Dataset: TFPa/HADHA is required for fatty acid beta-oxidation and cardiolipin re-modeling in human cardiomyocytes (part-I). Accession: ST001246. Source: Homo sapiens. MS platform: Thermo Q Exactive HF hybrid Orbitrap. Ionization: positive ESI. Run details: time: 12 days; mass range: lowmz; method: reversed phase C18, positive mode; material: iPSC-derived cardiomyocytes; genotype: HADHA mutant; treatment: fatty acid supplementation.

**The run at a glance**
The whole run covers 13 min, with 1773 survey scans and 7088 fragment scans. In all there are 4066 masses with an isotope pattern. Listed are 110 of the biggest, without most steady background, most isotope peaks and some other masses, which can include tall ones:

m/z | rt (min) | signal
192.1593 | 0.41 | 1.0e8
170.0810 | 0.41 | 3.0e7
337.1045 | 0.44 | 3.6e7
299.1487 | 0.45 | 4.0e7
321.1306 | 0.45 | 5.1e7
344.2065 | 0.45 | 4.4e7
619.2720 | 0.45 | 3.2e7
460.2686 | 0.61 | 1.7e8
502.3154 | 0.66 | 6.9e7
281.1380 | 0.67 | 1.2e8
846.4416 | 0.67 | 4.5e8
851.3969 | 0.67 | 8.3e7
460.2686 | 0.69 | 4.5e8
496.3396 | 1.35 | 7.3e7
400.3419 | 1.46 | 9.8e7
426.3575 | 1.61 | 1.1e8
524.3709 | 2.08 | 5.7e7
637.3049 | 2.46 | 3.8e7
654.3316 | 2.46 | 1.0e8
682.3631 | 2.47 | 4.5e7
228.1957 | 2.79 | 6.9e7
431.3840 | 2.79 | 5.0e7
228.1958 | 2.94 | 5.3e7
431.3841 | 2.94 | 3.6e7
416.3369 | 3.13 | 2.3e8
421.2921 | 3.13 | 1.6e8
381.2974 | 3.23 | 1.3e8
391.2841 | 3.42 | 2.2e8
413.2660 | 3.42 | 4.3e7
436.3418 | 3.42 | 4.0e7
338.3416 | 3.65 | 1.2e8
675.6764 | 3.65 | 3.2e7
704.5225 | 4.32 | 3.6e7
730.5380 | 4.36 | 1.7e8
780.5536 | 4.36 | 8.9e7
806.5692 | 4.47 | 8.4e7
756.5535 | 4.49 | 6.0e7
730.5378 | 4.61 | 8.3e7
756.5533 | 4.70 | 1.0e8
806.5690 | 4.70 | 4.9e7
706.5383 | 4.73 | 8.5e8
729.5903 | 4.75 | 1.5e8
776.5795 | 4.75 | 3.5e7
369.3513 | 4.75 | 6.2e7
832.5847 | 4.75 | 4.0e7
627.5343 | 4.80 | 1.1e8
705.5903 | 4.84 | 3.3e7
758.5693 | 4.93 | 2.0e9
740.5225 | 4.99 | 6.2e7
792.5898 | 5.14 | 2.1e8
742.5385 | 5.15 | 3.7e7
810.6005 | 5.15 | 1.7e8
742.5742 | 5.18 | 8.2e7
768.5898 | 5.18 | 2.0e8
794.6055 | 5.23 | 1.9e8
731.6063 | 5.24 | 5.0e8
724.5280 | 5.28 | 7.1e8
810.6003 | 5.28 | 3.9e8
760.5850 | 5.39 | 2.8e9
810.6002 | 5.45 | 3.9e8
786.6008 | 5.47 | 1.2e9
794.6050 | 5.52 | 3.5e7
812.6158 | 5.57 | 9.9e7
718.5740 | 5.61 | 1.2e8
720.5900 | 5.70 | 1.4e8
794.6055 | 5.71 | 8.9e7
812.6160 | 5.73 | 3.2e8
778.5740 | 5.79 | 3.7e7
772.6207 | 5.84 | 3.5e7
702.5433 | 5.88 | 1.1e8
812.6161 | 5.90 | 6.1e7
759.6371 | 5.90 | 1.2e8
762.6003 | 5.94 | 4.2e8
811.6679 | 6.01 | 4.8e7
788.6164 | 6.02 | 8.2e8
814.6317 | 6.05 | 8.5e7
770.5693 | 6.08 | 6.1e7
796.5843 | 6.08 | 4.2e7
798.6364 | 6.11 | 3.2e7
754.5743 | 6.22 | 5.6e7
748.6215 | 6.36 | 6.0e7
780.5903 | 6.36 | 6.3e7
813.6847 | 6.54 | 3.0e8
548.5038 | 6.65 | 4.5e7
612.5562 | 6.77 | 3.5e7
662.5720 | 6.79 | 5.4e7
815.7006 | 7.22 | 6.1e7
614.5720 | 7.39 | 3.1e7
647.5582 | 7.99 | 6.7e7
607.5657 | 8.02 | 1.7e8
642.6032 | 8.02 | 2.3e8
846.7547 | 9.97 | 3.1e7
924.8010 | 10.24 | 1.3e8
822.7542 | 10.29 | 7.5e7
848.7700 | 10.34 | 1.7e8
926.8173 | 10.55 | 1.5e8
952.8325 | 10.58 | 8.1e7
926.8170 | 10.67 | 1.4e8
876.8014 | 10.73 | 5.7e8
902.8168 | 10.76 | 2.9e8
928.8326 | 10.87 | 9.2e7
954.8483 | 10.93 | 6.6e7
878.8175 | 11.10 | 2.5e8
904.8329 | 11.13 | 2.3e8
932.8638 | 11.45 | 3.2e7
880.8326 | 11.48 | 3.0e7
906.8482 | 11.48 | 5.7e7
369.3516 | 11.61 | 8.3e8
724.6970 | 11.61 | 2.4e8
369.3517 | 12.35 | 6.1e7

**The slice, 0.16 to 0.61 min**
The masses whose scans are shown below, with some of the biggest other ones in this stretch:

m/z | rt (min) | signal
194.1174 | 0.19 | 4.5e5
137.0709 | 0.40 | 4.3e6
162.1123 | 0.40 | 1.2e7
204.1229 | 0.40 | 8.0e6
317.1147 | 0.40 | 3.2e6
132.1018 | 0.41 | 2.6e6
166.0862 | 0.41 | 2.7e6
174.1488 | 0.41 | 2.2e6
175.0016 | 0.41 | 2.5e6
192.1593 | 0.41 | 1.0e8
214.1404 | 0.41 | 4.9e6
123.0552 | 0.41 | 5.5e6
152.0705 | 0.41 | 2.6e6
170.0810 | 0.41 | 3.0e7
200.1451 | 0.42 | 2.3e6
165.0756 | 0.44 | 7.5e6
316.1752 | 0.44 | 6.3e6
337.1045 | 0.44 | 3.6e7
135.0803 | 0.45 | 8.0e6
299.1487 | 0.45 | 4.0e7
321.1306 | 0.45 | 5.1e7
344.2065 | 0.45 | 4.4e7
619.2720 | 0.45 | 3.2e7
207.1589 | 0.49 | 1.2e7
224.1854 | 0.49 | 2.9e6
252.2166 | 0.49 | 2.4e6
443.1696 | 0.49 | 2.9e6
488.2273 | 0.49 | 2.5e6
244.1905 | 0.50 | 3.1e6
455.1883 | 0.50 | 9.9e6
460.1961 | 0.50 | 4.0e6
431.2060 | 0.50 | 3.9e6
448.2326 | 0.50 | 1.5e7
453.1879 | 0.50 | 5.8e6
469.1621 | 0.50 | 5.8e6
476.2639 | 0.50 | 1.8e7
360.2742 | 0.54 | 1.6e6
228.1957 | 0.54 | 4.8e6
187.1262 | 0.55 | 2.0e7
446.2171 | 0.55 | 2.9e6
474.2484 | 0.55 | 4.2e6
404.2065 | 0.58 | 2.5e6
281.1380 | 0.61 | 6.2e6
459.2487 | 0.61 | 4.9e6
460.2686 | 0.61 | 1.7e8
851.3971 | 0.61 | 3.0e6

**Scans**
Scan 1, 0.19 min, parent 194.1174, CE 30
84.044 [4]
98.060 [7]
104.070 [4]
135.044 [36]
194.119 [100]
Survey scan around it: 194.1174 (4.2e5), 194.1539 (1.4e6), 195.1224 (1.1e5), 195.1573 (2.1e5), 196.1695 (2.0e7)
Composition C11H16NO2+; not identified further. Estimated probability 0.99.
Peak assignments:
84.044 = C4H6NO+
98.060 = C5H8NO+ (loss of C6H8O)
104.070 = C4H10NO2+ (loss of C7H6)
135.044 = C8H7O2+ (loss of C3H9N)
194.119 = C11H16NO2+ precursor

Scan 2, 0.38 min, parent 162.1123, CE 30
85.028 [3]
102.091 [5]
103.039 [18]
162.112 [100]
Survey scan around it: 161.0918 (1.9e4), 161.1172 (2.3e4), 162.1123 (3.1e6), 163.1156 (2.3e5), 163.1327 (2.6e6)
Composition C7H16NO3+; not identified further. Estimated probability 1.00.
Peak assignments:
85.028 = C4H5O2+
102.091 = C5H12NO+ (loss of C2H4O2)
103.039 = C4H7O3+ (loss of C3H9N)
162.112 = C7H16NO3+ precursor

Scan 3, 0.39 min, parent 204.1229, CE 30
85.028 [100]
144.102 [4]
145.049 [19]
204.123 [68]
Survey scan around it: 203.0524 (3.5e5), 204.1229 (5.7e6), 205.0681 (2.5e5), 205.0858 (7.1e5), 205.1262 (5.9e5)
Composition C9H18NO4+; not identified further. Estimated probability 1.00. Likely class: Carboxylic acids and derivatives.
Peak assignments:
85.028 = C4H5O2+
145.049 = C6H9O4+ (loss of C3H9N)
204.123 = C9H18NO4+ precursor

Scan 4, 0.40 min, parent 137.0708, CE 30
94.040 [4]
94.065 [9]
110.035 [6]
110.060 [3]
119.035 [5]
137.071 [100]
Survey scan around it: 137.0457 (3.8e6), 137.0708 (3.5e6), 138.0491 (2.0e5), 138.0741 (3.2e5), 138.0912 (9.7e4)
Composition C7H9N2O+; not identified further. The spectrum may be mixed.

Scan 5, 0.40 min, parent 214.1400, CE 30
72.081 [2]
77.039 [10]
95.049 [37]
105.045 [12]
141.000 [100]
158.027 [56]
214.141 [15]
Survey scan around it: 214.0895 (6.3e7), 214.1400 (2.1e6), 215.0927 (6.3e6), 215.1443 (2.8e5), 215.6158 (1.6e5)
No formula scored well. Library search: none. The spectrum may be mixed.

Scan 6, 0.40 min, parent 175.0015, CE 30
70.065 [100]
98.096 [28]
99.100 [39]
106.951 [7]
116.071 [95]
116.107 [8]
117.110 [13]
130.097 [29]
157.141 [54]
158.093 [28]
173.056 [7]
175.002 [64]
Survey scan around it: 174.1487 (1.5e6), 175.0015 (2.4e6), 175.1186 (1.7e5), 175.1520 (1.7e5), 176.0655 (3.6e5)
Best ion formula, uncertain: C5H4KN4O+. This ion alone may not settle the call.

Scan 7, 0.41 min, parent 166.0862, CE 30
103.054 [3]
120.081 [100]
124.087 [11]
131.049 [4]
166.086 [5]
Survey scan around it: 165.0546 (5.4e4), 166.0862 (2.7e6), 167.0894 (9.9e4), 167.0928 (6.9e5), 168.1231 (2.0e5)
Neutral formula C9H11NO2 ([M+H]+); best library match Phenylalanine, SMILES NC(Cc1ccccc1)C(=O)O. Class: Carboxylic acids and derivatives.
Peak assignments:
103.054 = C8H7+ (loss of CH5NO2)
120.081 = C8H10N+ (loss of CH2O2)
131.049 = C9H7O+ (loss of H2O + NH3)
166.086 = C9H12NO2+ precursor

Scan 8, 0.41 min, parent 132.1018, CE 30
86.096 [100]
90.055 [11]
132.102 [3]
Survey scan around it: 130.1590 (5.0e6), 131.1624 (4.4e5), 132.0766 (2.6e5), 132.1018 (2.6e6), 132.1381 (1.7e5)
Likely formula C6H13NO2 ([M+H]+, ion C6H14NO2+). Estimated probability 0.99. Likely class: Carboxylic acids and derivatives.
Chance of each structure for C6H13NO2 [M+H]+:
Leucine, CC(C)CC(N)C(=O)O 50%
2-(propylamino)propanoic acid, CCCNC(C)C(=O)O 4%
2-(propan-2-ylamino)propanoic acid, CC(C)NC(C)C(=O)O 4%
none of these 42%
Peak assignments:
86.096 = C5H12N+ (loss of CH2O2)
90.055 = C3H8NO2+ (loss of C3H6)
132.102 = C6H14NO2+ precursor

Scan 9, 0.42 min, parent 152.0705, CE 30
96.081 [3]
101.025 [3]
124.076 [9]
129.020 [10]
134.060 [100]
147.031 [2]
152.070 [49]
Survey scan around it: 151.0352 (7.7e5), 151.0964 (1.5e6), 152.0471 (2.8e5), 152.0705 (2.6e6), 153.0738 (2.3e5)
Composition C8H10NO2+; not identified further. Estimated probability 1.00.
Peak assignments:
124.076 = C7H10NO+ (loss of CO)
134.060 = C8H8NO+ (loss of H2O)
152.070 = C8H10NO2+ precursor

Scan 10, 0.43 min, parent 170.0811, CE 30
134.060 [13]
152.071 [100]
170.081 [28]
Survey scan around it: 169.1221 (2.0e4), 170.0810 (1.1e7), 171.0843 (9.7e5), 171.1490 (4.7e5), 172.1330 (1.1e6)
Best structure, with high confidence: pyridoxine, Cc1ncc(CO)c(CO)c1O (C8H11NO3, [M+H]+). Estimated probability 0.91. Likely class: Pyridines and derivatives.
Chance of each structure for C8H11NO3 [M+H]+:
pyridoxine, Cc1ncc(CO)c(CO)c1O 91%
none of these 9%
Peak assignments:
134.060 = C8H8NO+ (loss of 2 H2O)
152.071 = C8H10NO2+ (loss of H2O)
170.081 = C8H12NO3+ precursor

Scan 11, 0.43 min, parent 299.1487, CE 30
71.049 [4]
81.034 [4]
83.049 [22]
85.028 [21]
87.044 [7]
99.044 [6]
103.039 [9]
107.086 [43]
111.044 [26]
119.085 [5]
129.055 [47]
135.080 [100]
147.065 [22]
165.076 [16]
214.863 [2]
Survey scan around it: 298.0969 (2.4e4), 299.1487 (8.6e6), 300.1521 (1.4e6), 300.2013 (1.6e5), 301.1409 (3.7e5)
Likely formula C15H22O6 ([M+H]+, ion C15H23O6+). Estimated probability 0.98.
Chance of each structure for C15H22O6 [M+H]+:
Cc1ccc(C2OCC(O)C(C(O)C(O)CO)O2)cc1C 17%
Cc1ccc(C2OC(CO)C(O)C(C(O)CO)O2)cc1C 8%
Cc1ccc(C2OCC(O)C(C(O)C(O)CO)O2)c(C)c1 6%
none of these 69%
Peak assignments:
83.049 = C5H7O+
85.028 = C4H5O2+
87.044 = C4H7O2+
99.044 = C5H7O2+
103.039 = C4H7O3+
107.086 = C8H11+
111.044 = C6H7O2+
119.085 = C9H11+
129.055 = C6H9O3+
135.080 = C9H11O+
147.065 = C6H11O4+
165.076 = C6H13O5+

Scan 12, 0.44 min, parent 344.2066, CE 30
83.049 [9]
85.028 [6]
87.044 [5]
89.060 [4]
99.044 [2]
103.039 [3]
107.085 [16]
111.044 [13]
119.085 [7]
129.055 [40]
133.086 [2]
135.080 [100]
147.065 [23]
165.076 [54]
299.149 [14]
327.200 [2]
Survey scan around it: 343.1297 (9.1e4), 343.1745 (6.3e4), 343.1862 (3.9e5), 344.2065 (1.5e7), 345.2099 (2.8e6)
Best ion formula, uncertain: C17H30NO6+. Estimated probability 0.64.
Peak assignments:
83.049 = C5H7O+
85.028 = C4H5O2+
87.044 = C4H7O2+
107.085 = C8H11+
111.044 = C6H7O2+
119.085 = C9H11+
129.055 = C6H9O3+
135.080 = C9H11O+
147.065 = C6H11O4+
165.076 = C6H13O5+
299.149 = C15H23O6+ (loss of C2H7N)

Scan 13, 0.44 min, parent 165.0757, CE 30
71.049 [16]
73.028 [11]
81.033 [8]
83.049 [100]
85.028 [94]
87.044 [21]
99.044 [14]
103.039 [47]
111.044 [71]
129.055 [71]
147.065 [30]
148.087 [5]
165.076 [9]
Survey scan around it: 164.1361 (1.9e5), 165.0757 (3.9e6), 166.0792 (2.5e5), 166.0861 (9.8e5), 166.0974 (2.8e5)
Comes out with scan 11, which has this ion among its fragments, so it may be a piece formed before the scan. Going by this scan only: Composition C6H13O5+; not identified further. Estimated probability 1.00.
Peak assignments:
71.049 = C4H7O+ (loss of C2H6O4)
73.028 = C3H5O2+ (loss of C3H8O3)
81.033 = C5H5O+
83.049 = C5H7O+
85.028 = C4H5O2+
87.044 = C4H7O2+ (loss of C2H6O3)
99.044 = C5H7O2+
103.039 = C4H7O3+ (loss of C2H6O2)
111.044 = C6H7O2+ (loss of 3 H2O)
129.055 = C6H9O3+ (loss of 2 H2O)
147.065 = C6H11O4+ (loss of H2O)
165.076 = C6H13O5+ precursor

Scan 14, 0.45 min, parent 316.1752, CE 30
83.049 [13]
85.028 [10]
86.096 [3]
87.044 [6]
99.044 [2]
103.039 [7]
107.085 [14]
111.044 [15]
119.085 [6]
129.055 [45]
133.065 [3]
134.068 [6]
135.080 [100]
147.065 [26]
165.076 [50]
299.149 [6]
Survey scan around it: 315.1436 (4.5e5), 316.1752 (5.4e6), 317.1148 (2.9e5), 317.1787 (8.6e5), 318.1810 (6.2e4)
Appears at about the same time as scan 11, and the two masses fit one molecule, C15H22O6, as [M+H]+ there and [M+NH4]+ here. So this ion is probably C15H26NO6+.
Peak assignments:
83.049 = C5H7O+
85.028 = C4H5O2+
87.044 = C4H7O2+
103.039 = C4H7O3+
107.085 = C8H11+
111.044 = C6H7O2+
119.085 = C9H11+
129.055 = C6H9O3+
135.080 = C9H11O+
147.065 = C6H11O4+
165.076 = C6H13O5+
299.149 = C15H23O6+ (loss of NH3)

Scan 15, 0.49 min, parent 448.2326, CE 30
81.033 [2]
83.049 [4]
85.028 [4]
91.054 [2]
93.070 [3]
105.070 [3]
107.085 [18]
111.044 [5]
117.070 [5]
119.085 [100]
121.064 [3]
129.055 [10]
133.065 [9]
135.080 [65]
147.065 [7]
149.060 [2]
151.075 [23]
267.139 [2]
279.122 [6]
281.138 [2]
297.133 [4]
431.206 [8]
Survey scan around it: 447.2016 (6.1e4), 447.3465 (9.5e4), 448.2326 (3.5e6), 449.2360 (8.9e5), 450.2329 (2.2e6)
Likely formula C24H30O7 ([M+NH4]+, ion C24H34NO7+). Estimated probability 0.77.
Peak assignments:
107.085 = C8H11+
111.044 = C6H7O2+
117.070 = C9H9+
119.085 = C9H11+
129.055 = C6H9O3+
133.065 = C9H9O+
135.080 = C9H11O+
147.065 = C6H11O4+
151.075 = C9H11O2+
279.122 = C15H19O5+
297.133 = C15H21O6+
431.206 = C24H31O7+ (loss of NH3)

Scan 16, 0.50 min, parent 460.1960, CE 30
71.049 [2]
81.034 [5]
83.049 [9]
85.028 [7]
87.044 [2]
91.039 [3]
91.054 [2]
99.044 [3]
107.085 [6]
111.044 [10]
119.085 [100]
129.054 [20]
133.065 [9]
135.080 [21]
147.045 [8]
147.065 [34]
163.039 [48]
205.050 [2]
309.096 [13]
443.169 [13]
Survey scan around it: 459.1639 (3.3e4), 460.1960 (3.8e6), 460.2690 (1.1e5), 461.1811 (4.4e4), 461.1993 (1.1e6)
Mass differences fit NH3 to 443.169. Formula candidates: C24H30NO8+ 0.86. The first would be C24H26O8 as [M+NH4]+. Under C24H30NO8+: fragments: 443.169 C24H27O8+, 309.096 C15H17O7+, 163.039 C9H7O3+, 147.065 C6H11O4+, 147.045 C9H7O2+, 135.080 C9H11O+, 133.065 C9H9O+, 129.054 C6H9O3+, 119.085 C9H11+, 111.044 C6H7O2+, 107.085 C8H11+, 85.028 C4H5O2+, 83.049 C5H7O+, 81.034 C5H5O+. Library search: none.

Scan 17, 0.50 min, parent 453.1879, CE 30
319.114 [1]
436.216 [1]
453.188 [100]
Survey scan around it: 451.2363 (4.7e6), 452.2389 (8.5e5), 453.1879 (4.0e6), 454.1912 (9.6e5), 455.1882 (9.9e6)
Appears at about the same time as scan 15, and together they fit one molecule, C24H30O7, as [M+NH4]+ there and [M+Na]+ here. So this ion is probably C24H30NaO7+.

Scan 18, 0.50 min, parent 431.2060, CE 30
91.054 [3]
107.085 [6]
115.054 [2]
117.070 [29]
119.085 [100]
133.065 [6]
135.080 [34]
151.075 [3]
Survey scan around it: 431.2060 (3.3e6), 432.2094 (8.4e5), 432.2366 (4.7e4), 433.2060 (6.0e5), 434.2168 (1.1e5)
Appears at about the same time as scan 15, and together they fit one molecule, C24H30O7, as [M+NH4]+ there and [M+H]+ here. The ion is then C24H31O7+.
Peak assignments:
107.085 = C8H11+
117.070 = C9H9+
119.085 = C9H11+
133.065 = C9H9O+
135.080 = C9H11O+

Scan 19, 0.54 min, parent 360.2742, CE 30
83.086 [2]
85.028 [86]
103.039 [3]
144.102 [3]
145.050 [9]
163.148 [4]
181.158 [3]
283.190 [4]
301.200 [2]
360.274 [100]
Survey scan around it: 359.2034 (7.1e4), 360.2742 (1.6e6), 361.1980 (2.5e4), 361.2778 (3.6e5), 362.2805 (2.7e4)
[M+H]+ of CAR 12:0;O, C19H37NO5 (rule-based lipid annotation).
Peak assignments:
85.028 = C4H5O2+
145.050 = C6H9O4+
163.148 = C12H19+
283.190 = C16H27O4+
360.274 = C19H38NO5+ precursor

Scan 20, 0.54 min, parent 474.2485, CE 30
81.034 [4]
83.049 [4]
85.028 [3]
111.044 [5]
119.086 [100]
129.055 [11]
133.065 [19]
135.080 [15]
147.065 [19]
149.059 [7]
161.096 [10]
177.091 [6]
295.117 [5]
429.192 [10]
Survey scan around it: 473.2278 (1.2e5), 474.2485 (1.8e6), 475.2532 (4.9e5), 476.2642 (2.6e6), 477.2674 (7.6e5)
Precursor ion composition C26H36NO7+; no structure assigned.
Peak assignments:
111.044 = C6H7O2+
119.086 = C9H11+
129.055 = C6H9O3+
133.065 = C9H9O+
135.080 = C9H11O+
147.065 = C6H11O4+
149.059 = C9H9O2+
161.096 = C11H13O+
177.091 = C11H13O2+
295.117 = C15H19O6+
429.192 = C24H29O7+ (loss of C2H7N)

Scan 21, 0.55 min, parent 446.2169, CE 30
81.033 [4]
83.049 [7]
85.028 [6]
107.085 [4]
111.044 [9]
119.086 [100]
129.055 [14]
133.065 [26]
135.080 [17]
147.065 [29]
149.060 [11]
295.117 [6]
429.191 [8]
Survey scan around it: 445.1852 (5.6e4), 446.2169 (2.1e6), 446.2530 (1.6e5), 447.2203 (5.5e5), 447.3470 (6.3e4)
Ion C24H32NO7+; neutral C24H28O7, RDBE 11; structure open.
Peak assignments:
83.049 = C5H7O+
85.028 = C4H5O2+
107.085 = C8H11+
111.044 = C6H7O2+
119.086 = C9H11+
129.055 = C6H9O3+
133.065 = C9H9O+
135.080 = C9H11O+
147.065 = C6H11O4+
149.060 = C9H9O2+
295.117 = C15H19O6+
429.191 = C24H29O7+ (loss of NH3)

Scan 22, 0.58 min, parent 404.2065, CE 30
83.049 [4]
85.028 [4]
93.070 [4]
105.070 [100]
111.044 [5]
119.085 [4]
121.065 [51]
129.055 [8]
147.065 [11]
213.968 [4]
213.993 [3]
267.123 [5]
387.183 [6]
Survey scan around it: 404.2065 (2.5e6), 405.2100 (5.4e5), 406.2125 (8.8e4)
Likely formula C22H26O6 ([M+NH4]+, ion C22H30NO6+). Estimated probability 0.96.
Chance of each structure for C22H26O6 [M+NH4]+:
Cc1ccc(C2OC3COC(c4ccc(C)cc4)OC3C(C(O)CO)O2)cc1 47%
Cc1ccc(C2OCC(C(O)C(O)C3COC(c4ccc(C)cc4)O3)O2)cc1 9%
Cc1ccccc1C1OC2COC(c3ccccc3C)OC2C(C(O)CO)O1 4%
Cc1ccc(C2OCC(C3OC(c4ccc(C)cc4)OC3C(O)CO)O2)cc1 3%
none of these 37%
Peak assignments:
93.070 = C7H9+
105.070 = C8H9+
111.044 = C6H7O2+
119.085 = C9H11+
121.065 = C8H9O+
129.055 = C6H9O3+
147.065 = C6H11O4+
267.123 = C14H19O5+

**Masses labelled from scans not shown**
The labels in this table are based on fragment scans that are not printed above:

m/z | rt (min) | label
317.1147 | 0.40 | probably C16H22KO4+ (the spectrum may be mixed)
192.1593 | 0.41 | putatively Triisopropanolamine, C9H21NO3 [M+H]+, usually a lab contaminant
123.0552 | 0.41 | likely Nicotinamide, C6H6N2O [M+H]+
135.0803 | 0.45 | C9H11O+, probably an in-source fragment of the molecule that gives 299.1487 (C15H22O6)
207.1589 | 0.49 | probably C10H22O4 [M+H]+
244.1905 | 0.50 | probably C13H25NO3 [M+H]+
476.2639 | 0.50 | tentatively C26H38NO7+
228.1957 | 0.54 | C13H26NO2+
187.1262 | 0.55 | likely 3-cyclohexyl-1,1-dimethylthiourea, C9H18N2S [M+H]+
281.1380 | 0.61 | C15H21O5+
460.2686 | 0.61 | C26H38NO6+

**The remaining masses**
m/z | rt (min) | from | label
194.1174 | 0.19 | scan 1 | C11H16NO2+
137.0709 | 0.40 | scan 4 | probably C7H9N2O+ (the spectrum may be mixed)
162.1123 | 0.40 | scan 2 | C7H16NO3+
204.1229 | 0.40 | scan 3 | C9H18NO4+
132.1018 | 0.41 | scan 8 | probably C6H13NO2 [M+H]+
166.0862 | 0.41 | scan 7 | putatively Phenylalanine, C9H11NO2 [M+H]+
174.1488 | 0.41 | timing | probably [M+H-H2O]+ of the molecule that gives 192.1593 (putatively Triisopropanolamine), usually a lab contaminant
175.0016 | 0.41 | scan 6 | tentatively C5H4KN4O+
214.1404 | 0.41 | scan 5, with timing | probably [M+Na]+ of the molecule that gives 192.1593 (putatively Triisopropanolamine), usually a lab contaminant
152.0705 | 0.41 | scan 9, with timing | probably [M+H-H2O]+ of the molecule that gives 170.0810 (pyridoxine)
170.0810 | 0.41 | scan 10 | pyridoxine, C8H11NO3 [M+H]+
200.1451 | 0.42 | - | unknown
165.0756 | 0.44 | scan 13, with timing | C6H13O5+, probably an in-source fragment of the molecule that gives 299.1487 (C15H22O6)
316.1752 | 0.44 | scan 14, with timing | probably [M+NH4]+ of the molecule that gives 299.1487 (C15H22O6)
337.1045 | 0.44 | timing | probably [M+K]+ of the molecule that gives 299.1487 (C15H22O6)
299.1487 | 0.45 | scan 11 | probably C15H22O6 [M+H]+
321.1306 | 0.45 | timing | probably [M+Na]+ of the molecule that gives 299.1487 (C15H22O6)
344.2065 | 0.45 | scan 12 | tentatively C17H30NO6+
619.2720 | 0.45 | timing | probably [2M+Na]+ of the molecule that gives 299.1487 (C15H22O6)
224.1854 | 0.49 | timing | probably [M+NH4]+ of the molecule that gives 207.1589 (C10H22O4)
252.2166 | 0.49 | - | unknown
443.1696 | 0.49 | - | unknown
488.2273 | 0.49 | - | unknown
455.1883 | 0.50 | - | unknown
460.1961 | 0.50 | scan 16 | unknown
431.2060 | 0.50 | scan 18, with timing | probably [M+H]+ of the molecule that gives 448.2326 (C24H30O7)
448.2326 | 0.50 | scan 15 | probably C24H30O7 [M+NH4]+
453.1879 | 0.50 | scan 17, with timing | probably [M+Na]+ of the molecule that gives 448.2326 (C24H30O7)
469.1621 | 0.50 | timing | probably [M+K]+ of the molecule that gives 448.2326 (C24H30O7)
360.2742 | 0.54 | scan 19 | CAR 12:0;O, C19H37NO5 [M+H]+
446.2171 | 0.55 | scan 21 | C24H32NO7+
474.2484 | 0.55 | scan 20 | C26H36NO7+
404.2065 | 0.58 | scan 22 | probably C22H26O6 [M+NH4]+
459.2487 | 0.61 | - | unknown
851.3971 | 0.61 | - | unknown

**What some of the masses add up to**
- At 0.41 min, 3 masses probably come from one molecule, putatively Triisopropanolamine (C9H21NO3), usually a lab contaminant: 192.1593 [M+H]+, 214.1404 [M+Na]+ and 174.1488 [M+H-H2O]+.
- At 0.41 min, 2 masses probably come from one molecule, pyridoxine (C8H11NO3): 170.0810 [M+H]+ and 152.0705 [M+H-H2O]+.
- At 0.45 min, 7 masses probably come from one molecule, C15H22O6: 299.1487 [M+H]+, 321.1306 [M+Na]+, 316.1752 [M+NH4]+, 337.1045 [M+K]+, 619.2720 [2M+Na]+, 135.0803 fragment and 165.0756 fragment.
- At 0.49 min, 2 masses probably come from one molecule, C10H22O4: 207.1589 [M+H]+ and 224.1854 [M+NH4]+.
- At 0.50 min, 4 masses probably come from one molecule, C24H30O7: 448.2326 [M+NH4]+, 431.2060 [M+H]+, 453.1879 [M+Na]+ and 469.1621 [M+K]+.